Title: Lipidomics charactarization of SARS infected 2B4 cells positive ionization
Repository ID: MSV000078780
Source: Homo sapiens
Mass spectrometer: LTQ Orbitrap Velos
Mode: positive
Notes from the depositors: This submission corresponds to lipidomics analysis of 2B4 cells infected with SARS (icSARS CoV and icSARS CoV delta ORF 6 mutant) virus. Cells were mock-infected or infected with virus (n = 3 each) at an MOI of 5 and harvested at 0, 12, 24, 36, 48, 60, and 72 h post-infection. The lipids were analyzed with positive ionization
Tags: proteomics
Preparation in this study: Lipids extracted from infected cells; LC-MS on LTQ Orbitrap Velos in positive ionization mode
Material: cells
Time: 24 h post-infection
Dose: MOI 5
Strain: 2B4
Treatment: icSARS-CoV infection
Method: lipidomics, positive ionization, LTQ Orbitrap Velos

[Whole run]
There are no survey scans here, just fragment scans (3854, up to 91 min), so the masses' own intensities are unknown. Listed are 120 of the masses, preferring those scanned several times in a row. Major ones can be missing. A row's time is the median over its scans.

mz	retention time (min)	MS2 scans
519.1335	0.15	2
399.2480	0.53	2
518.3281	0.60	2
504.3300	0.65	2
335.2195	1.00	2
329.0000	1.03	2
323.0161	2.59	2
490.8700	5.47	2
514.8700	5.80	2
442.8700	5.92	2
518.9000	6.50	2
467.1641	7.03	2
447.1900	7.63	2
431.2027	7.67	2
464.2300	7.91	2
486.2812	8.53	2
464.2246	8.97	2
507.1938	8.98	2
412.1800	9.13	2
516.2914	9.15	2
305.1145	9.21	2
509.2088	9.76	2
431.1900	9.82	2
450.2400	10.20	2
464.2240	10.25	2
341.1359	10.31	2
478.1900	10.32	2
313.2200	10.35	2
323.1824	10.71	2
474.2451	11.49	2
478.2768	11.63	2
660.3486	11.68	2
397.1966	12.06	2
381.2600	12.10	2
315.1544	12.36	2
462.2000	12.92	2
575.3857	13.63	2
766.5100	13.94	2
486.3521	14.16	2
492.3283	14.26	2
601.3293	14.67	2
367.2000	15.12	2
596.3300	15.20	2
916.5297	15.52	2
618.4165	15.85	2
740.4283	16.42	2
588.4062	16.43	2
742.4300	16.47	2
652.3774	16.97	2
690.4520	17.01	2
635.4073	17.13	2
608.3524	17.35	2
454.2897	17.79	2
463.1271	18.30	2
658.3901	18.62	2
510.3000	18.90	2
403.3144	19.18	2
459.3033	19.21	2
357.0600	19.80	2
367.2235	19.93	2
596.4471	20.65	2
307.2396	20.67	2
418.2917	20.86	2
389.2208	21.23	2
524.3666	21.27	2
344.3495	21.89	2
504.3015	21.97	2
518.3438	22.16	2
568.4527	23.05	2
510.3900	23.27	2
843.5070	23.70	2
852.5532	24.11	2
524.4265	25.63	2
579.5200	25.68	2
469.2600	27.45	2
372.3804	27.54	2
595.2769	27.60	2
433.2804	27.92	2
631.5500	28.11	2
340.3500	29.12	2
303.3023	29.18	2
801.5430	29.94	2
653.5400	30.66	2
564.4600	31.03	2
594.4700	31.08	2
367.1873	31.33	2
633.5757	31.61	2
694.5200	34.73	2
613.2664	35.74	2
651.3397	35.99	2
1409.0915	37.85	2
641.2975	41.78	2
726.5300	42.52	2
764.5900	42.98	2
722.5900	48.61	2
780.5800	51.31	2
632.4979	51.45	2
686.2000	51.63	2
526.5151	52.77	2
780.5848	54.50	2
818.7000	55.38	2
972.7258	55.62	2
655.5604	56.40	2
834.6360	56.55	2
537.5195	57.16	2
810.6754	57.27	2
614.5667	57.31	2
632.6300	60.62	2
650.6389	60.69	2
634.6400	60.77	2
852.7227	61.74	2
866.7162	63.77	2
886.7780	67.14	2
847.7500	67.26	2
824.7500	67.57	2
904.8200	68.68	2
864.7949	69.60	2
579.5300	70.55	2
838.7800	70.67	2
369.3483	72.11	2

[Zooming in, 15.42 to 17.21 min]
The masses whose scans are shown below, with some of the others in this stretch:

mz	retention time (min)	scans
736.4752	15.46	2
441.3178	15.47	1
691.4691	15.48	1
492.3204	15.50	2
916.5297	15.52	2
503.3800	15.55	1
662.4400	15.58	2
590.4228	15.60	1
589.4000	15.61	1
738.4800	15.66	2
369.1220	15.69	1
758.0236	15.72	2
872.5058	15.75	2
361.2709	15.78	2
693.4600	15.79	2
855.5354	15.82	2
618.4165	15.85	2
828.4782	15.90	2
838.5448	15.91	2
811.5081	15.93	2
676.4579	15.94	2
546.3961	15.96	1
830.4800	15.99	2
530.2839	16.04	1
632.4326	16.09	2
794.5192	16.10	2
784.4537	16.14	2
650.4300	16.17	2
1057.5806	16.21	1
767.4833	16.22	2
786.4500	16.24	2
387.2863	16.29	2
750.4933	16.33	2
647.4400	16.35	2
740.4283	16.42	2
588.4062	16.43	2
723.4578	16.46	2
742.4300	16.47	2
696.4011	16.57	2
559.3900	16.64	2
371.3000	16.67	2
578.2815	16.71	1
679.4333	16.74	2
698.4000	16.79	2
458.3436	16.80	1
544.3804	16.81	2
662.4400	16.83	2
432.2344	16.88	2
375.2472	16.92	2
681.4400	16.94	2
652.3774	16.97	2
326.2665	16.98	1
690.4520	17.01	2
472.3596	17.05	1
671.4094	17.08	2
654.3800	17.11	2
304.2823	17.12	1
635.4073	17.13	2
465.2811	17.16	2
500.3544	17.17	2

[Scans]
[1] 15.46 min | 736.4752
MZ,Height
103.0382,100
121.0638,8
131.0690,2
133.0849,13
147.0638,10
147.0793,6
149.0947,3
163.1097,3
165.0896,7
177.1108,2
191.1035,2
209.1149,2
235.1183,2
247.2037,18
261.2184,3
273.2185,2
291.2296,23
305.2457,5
Tentative composition C37H70NO13+. This scan alone may not settle the call. Estimated probability 0.70.
Fragment ions:
  103.0382: C4H7O3+
  121.0638: C8H9O+
  133.0849: C6H13O3+
  147.0638: C6H11O4+
  147.0793: C10H11O+
  165.0896: C10H13O2+
  247.2037: C17H27O+
  291.2296: C19H31O2+
  305.2457: C20H33O2+
Ranked candidates for C37H66O13 [M+NH4]+:
  CCCCCCCCCc1ccc(OCCOCCOCCOCCOCCOCCOCCOCCOCCOCCOCC(=O)O)cc1: 28%
  CCC(C)CCC(CC)c1ccc(OCCOCCOCCOCCOCCOCCOCCOCCOCCOCCOCC(=O)O)cc1: 4%
  other: 68%

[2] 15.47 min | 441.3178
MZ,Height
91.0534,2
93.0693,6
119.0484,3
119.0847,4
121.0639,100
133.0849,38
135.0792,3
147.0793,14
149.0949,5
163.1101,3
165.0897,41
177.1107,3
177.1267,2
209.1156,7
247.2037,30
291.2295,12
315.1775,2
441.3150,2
Tentatively CCCCCCCCCc1ccc(OCCOCCOCCOCCOCCO)cc1 or a related isomer (C25H44O6, [M+H]+). Estimated probability 0.52. Likely class: Phenol ethers.
Fragment ions:
  93.0693: C7H9+
  121.0639: C8H9O+
  147.0793: C10H11O+
  149.0949: C10H13O+
  165.0897: C10H13O2+
  209.1156: C12H17O3+
  247.2037: C17H27O+
  291.2295: C19H31O2+
  441.3150: C25H45O6+ precursor
Ranked candidates for C25H44O6 [M+H]+:
  CCCCCCCCCc1ccc(OCCOCCOCCOCCOCCO)cc1: 12%
  CCCCCCC(C)(C)c1ccc(OCCOCCOCCOCCOCCO)cc1: 9%
  CCC(C)CCC(CC)c1ccc(OCCOCCOCCOCCOCCO)cc1: 4%
  other: 75%

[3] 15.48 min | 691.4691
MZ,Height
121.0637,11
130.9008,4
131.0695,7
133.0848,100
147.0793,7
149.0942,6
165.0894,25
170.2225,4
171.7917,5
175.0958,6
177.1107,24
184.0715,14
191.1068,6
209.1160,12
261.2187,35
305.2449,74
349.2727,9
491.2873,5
Small ions: 133.0848 C6H13O3+, 131.0695 C6H11O3+, 121.0637 C8H9O+. Possible markers: 133.0848 (polyethylene glycol unit). No formula scored well. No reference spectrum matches.

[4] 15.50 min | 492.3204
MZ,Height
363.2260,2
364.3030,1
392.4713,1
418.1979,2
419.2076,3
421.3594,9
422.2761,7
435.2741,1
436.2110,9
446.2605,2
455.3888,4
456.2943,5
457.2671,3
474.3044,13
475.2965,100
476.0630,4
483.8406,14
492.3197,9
Formula candidates: C27H46N3O3S+, score 0.32. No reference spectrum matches.

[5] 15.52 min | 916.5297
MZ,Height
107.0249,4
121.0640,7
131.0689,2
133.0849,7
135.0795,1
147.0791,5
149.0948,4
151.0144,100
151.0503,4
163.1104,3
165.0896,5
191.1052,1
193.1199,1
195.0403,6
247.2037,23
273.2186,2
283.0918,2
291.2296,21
Small ions: 133.0849 C6H13O3+, 121.0640 C8H9O+. No formula scored well. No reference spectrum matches.

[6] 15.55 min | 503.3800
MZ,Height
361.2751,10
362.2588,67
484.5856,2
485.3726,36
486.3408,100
Tentative composition C30H51N2O4+. This scan alone may not settle the call.

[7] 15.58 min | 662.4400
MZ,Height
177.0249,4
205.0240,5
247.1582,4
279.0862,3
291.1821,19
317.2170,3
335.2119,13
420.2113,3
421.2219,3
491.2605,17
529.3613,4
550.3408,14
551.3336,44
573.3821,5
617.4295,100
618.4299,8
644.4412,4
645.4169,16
Tentative composition C33H61N5NaO7+.

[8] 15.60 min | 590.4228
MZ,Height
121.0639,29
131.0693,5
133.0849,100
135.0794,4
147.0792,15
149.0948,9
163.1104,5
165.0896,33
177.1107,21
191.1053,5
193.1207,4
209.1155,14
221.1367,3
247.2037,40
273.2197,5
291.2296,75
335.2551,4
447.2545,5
Tentatively CCCCCCCCCc1ccc(OCCOCCOCCOCCOCCOCCOCCOCCO)cc1 or a related isomer (C31H56O9, [M+NH4]+). Estimated probability 0.52.
Fragment ions:
  121.0639: C8H9O+
  131.0693: C6H11O3+
  147.0792: C10H11O+
  149.0948: C10H13O+
  163.1104: C11H15O+
  165.0896: C10H13O2+
  191.1053: C12H15O2+
  209.1155: C12H17O3+
  247.2037: C17H27O+
  273.2197: C19H29O+
  291.2296: C19H31O2+
  447.2545: C22H39O9+
Ranked candidates for C31H56O9 [M+NH4]+:
  CCCCCCCCCc1ccc(OCCOCCOCCOCCOCCOCCOCCOCCO)cc1: 26%
  CCCCCCC(C)(C)c1ccc(OCCOCCOCCOCCOCCOCCOCCOCCO)cc1: 6%
  CCC(C)CCC(CC)c1ccc(OCCOCCOCCOCCOCCOCCOCCOCCO)cc1: 4%
  CCCCC(CCCC)c1ccc(OCCOCCOCCOCCOCCOCCOCCOCCO)cc1: 4%
  CCCCCC(C)(CC)c1ccc(OCCOCCOCCOCCOCCOCCOCCOCCO)cc1: 3%
  other: 57%

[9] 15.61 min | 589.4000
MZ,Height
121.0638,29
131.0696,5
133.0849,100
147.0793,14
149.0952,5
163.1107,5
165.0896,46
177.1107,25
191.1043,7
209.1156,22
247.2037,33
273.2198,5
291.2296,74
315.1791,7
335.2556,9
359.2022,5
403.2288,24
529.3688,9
Likely formula C30H53NO9 ([M+NH4]+, ion C30H57N2O9+). Estimated probability 0.80.
Fragment ions:
  121.0638: C8H9O+
  131.0696: C6H11O3+
  133.0849: C6H13O3+
  147.0793: C10H11O+
  149.0952: C10H13O+
  163.1107: C11H15O+
  165.0896: C10H13O2+
  177.1107: C8H17O4+
  191.1043: C12H15O2+
  209.1156: C12H17O3+
  247.2037: C17H27O+
  273.2198: C19H29O+
  291.2296: C19H31O2+
  315.1791: C16H27O6+
  335.2556: C21H35O3+
  359.2022: C18H31O7+
  403.2288: C20H35O8+
  529.3688: C29H53O8+ (loss of CH4N2O)
Ranked candidates for C30H53NO9 [M+NH4]+:
  CCCCCCCCCc1ccc(OCCOCCOCCOCCOCCOCCOCCOC(N)=O)cc1 (in silico): 11%
  other: 89%

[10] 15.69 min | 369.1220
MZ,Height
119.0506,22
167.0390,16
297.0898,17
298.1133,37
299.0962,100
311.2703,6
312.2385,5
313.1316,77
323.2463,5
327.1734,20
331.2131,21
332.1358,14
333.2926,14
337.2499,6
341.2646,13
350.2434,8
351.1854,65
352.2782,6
Ion formula C21H22O4P+; adduct and structure open. This scan alone may not settle the call.

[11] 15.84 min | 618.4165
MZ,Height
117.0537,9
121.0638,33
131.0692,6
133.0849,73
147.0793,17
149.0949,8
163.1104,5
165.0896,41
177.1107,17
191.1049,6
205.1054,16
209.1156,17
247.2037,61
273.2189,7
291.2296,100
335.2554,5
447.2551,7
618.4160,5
Likely formula C32H56O10 ([M+NH4]+, ion C32H60NO10+). Estimated probability 0.92. Likely class: Benzene and substituted derivatives.
Fragment ions:
  117.0537: C5H9O3+
  121.0638: C8H9O+
  131.0692: C6H11O3+
  133.0849: C6H13O3+
  147.0793: C10H11O+
  149.0949: C10H13O+
  163.1104: C11H15O+
  165.0896: C10H13O2+
  177.1107: C8H17O4+
  191.1049: C12H15O2+
  205.1054: C9H17O5+
  209.1156: C12H17O3+
  247.2037: C17H27O+
  273.2189: C19H29O+
  291.2296: C19H31O2+
  335.2554: C21H35O3+
  447.2551: C22H39O9+
  618.4160: C32H60NO10+ precursor
Ranked candidates for C32H56O10 [M+NH4]+:
  CCCCCCCCCc1ccc(OCCOCCOCCOCCOCCOCCOCCOCCC(=O)O)cc1: 48%
  CCCCCCCCCc1ccc(OCCOCCOCCOCCOCCOCCOCCOCC(=O)OC)cc1: 6%
  other: 46%

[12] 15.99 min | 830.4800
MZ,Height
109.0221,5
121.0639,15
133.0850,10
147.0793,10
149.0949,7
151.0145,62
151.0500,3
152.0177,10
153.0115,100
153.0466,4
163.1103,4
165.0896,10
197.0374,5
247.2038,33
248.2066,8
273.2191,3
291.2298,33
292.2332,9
Small ions: 149.0949 C10H13O+, 133.0850 C6H13O3+, 121.0639 C8H9O+. No formula scored well. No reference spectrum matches.

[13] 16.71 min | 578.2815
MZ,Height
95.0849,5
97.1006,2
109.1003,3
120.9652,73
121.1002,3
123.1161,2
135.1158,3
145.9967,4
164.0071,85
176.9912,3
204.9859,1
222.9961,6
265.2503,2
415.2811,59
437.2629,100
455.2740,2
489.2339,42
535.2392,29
Tentative composition C28H46NNaO8P+.
Fragment ions:
  95.0849: C7H11+
  164.0071: C2H8NNaO4P+
  222.9961: C4H9NaO7P+
  415.2811: C26H39O4+
  437.2629: C26H38NaO4+
  489.2339: C25H39NaO6P+ (loss of C3H7NO2)
  535.2392: C26H41NaO8P+ (loss of C2H5N)

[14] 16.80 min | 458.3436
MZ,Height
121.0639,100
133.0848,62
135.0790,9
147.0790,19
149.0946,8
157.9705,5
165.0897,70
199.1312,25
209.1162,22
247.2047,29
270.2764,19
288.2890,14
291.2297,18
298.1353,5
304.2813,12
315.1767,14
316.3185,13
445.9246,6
Tentatively CCCCCCC(C)(C)c1ccc(OCCOCCOCCOCCOCCO)cc1 or a related isomer (C25H44O6, [M+NH4]+). Estimated probability 0.52. Likely class: Benzene and substituted derivatives.
Fragment ions:
  121.0639: C8H9O+
  135.0790: C9H11O+
  147.0790: C10H11O+
  149.0946: C10H13O+
  165.0897: C10H13O2+
  199.1312: C11H19O3+
  209.1162: C12H17O3+
  247.2047: C17H27O+
  270.2764: C17H36NO+
  304.2813: C17H38NO3+
  315.1767: C16H27O6+
  316.3185: C19H42NO2+
Ranked candidates for C25H44O6 [M+NH4]+:
  CCCCCCC(C)(C)c1ccc(OCCOCCOCCOCCOCCO)cc1: 31%
  CCCCCCCCCc1ccc(OCCOCCOCCOCCOCCO)cc1: 11%
  CCCCCC(C)(CC)c1ccc(OCCOCCOCCOCCOCCO)cc1: 4%
  CCC(C)CCC(CC)c1ccc(OCCOCCOCCOCCOCCO)cc1: 4%
  other: 50%

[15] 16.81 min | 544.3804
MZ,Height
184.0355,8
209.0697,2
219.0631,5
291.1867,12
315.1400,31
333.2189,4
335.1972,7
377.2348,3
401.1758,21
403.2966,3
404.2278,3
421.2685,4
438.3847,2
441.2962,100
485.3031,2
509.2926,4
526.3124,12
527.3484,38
Tentative composition C29H54NO8+. This scan alone may not settle the call.

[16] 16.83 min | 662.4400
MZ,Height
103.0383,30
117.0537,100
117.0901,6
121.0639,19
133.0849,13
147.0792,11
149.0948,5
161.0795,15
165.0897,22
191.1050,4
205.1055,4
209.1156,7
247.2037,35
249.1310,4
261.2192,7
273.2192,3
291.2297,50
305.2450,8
Tentatively CCCCCCCCCc1ccc(OCCOCCOCCOCCOCCOCCOCCOCCOCC(=O)OC)cc1 or a related isomer (C34H60O11, [M+NH4]+). Estimated probability 0.52. Likely class: Phenol ethers.
Fragment ions:
  103.0383: C4H7O3+
  117.0537: C5H9O3+
  117.0901: C6H13O2+
  121.0639: C8H9O+
  133.0849: C6H13O3+
  147.0792: C10H11O+
  149.0948: C10H13O+
  161.0795: C7H13O4+
  165.0897: C10H13O2+
  209.1156: C12H17O3+
  247.2037: C17H27O+
  249.1310: C11H21O6+
  261.2192: C18H29O+
  291.2297: C19H31O2+
  305.2450: C20H33O2+
Ranked candidates for C34H60O11 [M+NH4]+:
  CCCCCCCCCc1ccc(OCCOCCOCCOCCOCCOCCOCCOCCOCC(=O)OC)cc1: 41%
  CCCCCCCCCc1ccc(OCCOCCOCCOCCOCCOCCOCCOCCOCCC(=O)O)cc1: 17%
  other: 42%

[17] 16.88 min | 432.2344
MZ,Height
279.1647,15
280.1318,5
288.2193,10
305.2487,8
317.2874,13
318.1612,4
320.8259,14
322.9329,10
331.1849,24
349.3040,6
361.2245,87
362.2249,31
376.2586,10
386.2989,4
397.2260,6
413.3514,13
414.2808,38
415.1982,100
Tentative composition C24H34NO6+. This scan alone may not settle the call.

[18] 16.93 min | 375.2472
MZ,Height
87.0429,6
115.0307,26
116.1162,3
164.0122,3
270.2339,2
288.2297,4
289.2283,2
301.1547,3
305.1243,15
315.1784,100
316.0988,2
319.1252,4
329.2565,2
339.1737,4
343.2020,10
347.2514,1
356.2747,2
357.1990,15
Tentative composition C21H36NaO4+. Another ion of the same compound would help confirm this. Much of the strong signal is not assigned to this ion.

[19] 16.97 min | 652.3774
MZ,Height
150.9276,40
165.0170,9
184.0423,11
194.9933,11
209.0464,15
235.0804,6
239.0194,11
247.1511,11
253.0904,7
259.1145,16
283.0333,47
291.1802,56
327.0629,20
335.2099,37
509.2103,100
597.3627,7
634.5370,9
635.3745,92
Formula candidates: C31H59NO11P+, score 0.53. Top candidate: [M+H]+ of C31H58NO11P. Assuming C31H59NO11P+: fragments: 509.2103 C22H38O11P+, 283.0333 C12H12O6P+, 259.1145 C12H19O6+, 253.0904 C9H17O8+, 247.1511 C12H23O5+, 235.0804 C9H15O7+, 165.0170 C8H5O4+. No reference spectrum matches.

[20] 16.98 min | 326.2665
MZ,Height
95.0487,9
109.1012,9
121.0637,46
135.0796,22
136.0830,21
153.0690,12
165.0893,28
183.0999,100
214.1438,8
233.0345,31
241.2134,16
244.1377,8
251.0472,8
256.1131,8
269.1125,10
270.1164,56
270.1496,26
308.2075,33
Tentative composition C19H36NO3+. Estimated probability 0.57.
Fragment ions:
  95.0487: C6H7O+
  109.1012: C8H13+
  121.0637: C8H9O+
  135.0796: C9H11O+
  165.0893: C10H13O2+
  183.0999: C10H15O3+
  241.2134: C15H29O2+ (loss of C4H7NO)
Ranked candidates for C19H32O3 [M+NH4]+:
  2-[2-(4-nonylphenoxy)ethoxy]ethanol, CCCCCCCCCc1ccc(OCCOCCO)cc1: 28%
  other: 72%

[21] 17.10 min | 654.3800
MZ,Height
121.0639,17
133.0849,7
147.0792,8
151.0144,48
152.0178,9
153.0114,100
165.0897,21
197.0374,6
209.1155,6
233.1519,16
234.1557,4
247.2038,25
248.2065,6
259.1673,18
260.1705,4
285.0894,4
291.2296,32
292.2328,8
Small ions: 133.0849 C6H13O3+, 121.0639 C8H9O+. No formula scored well. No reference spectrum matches.

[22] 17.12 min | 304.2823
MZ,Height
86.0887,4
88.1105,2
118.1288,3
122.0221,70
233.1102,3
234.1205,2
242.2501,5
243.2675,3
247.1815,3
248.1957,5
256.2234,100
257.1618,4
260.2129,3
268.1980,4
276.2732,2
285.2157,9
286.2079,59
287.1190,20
Ion formula C17H38NO3+; adduct and structure open. This scan alone may not settle the call. Much of the strong signal is not assigned to this ion.

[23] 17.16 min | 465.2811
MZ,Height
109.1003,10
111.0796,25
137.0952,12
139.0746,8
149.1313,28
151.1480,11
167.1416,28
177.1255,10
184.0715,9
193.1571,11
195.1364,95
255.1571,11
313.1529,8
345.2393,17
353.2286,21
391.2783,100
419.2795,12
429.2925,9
Small ions: 167.1416 C11H19O+, 149.1313 C11H17+, 139.0746 C8H11O2+, 137.0952 C9H13O+, 111.0796 C7H11O+, 109.1003 C8H13+. No formula scored well. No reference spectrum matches.

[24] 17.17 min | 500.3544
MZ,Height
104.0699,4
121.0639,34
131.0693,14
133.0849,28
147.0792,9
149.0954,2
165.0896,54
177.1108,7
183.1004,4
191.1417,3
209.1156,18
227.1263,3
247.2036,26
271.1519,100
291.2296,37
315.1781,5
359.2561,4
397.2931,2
Tentatively CCCCCCCCCc1ccc(OCCOCCOCCOCCOCCC(=O)OC)cc1 or a related isomer (C27H46O7, [M+NH4]+). Estimated probability 0.52.
Fragment ions:
  121.0639: C8H9O+
  131.0693: C6H11O3+
  147.0792: C10H11O+
  165.0896: C10H13O2+
  209.1156: C12H17O3+
  247.2036: C17H27O+
  271.1519: C14H23O5+
  291.2296: C19H31O2+
  315.1781: C16H27O6+
Ranked candidates for C27H46O7 [M+NH4]+:
  CCCCCCCCCc1ccc(OCCOCCOCCOCCOCCC(=O)OC)cc1: 41%
  CCCCCCCCCc1ccc(OCCOCCOCCOCCOCCCC(=O)O)cc1: 4%
  other: 55%

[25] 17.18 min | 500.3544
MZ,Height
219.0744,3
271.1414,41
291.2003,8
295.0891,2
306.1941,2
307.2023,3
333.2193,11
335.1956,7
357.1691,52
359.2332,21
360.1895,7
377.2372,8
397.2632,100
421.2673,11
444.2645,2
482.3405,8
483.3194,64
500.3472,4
Ion formula C27H50NO7+; adduct and structure open. This scan alone may not settle the call.

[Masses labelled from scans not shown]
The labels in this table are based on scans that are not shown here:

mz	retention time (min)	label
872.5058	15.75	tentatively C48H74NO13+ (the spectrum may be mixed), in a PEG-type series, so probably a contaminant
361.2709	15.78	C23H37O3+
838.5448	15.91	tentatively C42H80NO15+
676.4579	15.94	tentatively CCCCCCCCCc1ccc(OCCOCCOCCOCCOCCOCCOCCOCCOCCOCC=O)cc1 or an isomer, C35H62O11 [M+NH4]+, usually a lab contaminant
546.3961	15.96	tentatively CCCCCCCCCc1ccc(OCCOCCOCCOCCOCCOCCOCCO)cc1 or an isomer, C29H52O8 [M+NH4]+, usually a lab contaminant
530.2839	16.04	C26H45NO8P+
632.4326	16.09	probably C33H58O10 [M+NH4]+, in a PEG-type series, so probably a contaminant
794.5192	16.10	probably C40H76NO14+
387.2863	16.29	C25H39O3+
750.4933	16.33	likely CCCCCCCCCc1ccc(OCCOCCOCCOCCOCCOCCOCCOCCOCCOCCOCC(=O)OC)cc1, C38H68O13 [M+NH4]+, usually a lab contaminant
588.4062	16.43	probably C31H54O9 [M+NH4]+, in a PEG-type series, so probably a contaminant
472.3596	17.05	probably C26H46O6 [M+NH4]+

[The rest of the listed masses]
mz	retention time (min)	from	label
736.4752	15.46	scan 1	tentatively C37H70NO13+
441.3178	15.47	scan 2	tentatively CCCCCCCCCc1ccc(OCCOCCOCCOCCOCCO)cc1 or an isomer, C25H44O6 [M+H]+, usually a lab contaminant
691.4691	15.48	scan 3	unlabelled
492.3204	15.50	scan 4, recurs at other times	unlabelled (perhaps background, or a peak's tail)
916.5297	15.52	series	probably an ethoxylated polymer, one of a series with steps of C2H4O
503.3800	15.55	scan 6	tentatively C30H51N2O4+
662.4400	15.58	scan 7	tentatively C33H61N5NaO7+
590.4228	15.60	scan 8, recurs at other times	tentatively CCCCCCCCCc1ccc(OCCOCCOCCOCCOCCOCCOCCOCCO)cc1 or an isomer, C31H56O9 [M+NH4]+, usually a lab contaminant (perhaps background, or a peak's tail)
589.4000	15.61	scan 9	probably C30H53NO9 [M+NH4]+
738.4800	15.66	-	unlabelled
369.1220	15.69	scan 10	probably C21H22O4P+
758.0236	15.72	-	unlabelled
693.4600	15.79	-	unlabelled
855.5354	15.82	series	probably an ethoxylated polymer, one of a series with steps of C2H4O
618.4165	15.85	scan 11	probably C32H56O10 [M+NH4]+
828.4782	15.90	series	probably an ethoxylated polymer, one of a series with steps of C2H4O
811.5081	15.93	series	probably an ethoxylated polymer, one of a series with steps of C2H4O
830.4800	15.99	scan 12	unlabelled
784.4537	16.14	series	probably an ethoxylated polymer, one of a series with steps of C2H4O
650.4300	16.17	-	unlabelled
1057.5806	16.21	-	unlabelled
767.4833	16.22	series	probably an ethoxylated polymer, one of a series with steps of C2H4O
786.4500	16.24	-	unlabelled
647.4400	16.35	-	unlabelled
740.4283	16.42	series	probably an ethoxylated polymer, one of a series with steps of C2H4O
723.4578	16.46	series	probably an ethoxylated polymer, one of a series with steps of C2H4O
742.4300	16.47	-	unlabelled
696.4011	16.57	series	probably an ethoxylated polymer, one of a series with steps of C2H4O
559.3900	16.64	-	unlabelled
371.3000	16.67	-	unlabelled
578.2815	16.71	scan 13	tentatively C28H46NNaO8P+
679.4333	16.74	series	probably an ethoxylated polymer, one of a series with steps of C2H4O
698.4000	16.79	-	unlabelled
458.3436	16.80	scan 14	tentatively CCCCCCC(C)(C)c1ccc(OCCOCCOCCOCCOCCO)cc1 or an isomer, C25H44O6 [M+NH4]+, usually a lab contaminant
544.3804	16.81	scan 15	tentatively C29H54NO8+, in a PEG-type series, so probably a contaminant
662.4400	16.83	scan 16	tentatively CCCCCCCCCc1ccc(OCCOCCOCCOCCOCCOCCOCCOCCOCC(=O)OC)cc1 or an isomer, C34H60O11 [M+NH4]+, usually a lab contaminant
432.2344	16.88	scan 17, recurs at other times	tentatively C24H34NO6+ (perhaps background, or a peak's tail)
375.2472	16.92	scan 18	tentatively C21H36NaO4+ (the spectrum may be mixed)
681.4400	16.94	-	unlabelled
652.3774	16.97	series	probably an ethoxylated polymer, one of a series with steps of C2H4O
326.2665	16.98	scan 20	tentatively C19H36NO3+
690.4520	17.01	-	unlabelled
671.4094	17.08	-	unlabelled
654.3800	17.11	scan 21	unlabelled
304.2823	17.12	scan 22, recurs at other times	probably C17H38NO3+ (the spectrum may be mixed) (perhaps background, or a peak's tail)
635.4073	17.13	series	probably an ethoxylated polymer, one of a series with steps of C2H4O
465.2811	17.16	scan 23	unlabelled
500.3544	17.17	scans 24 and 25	tentatively CCCCCCCCCc1ccc(OCCOCCOCCOCCOCCC(=O)OC)cc1 or an isomer, C27H46O7 [M+NH4]+, usually a lab contaminant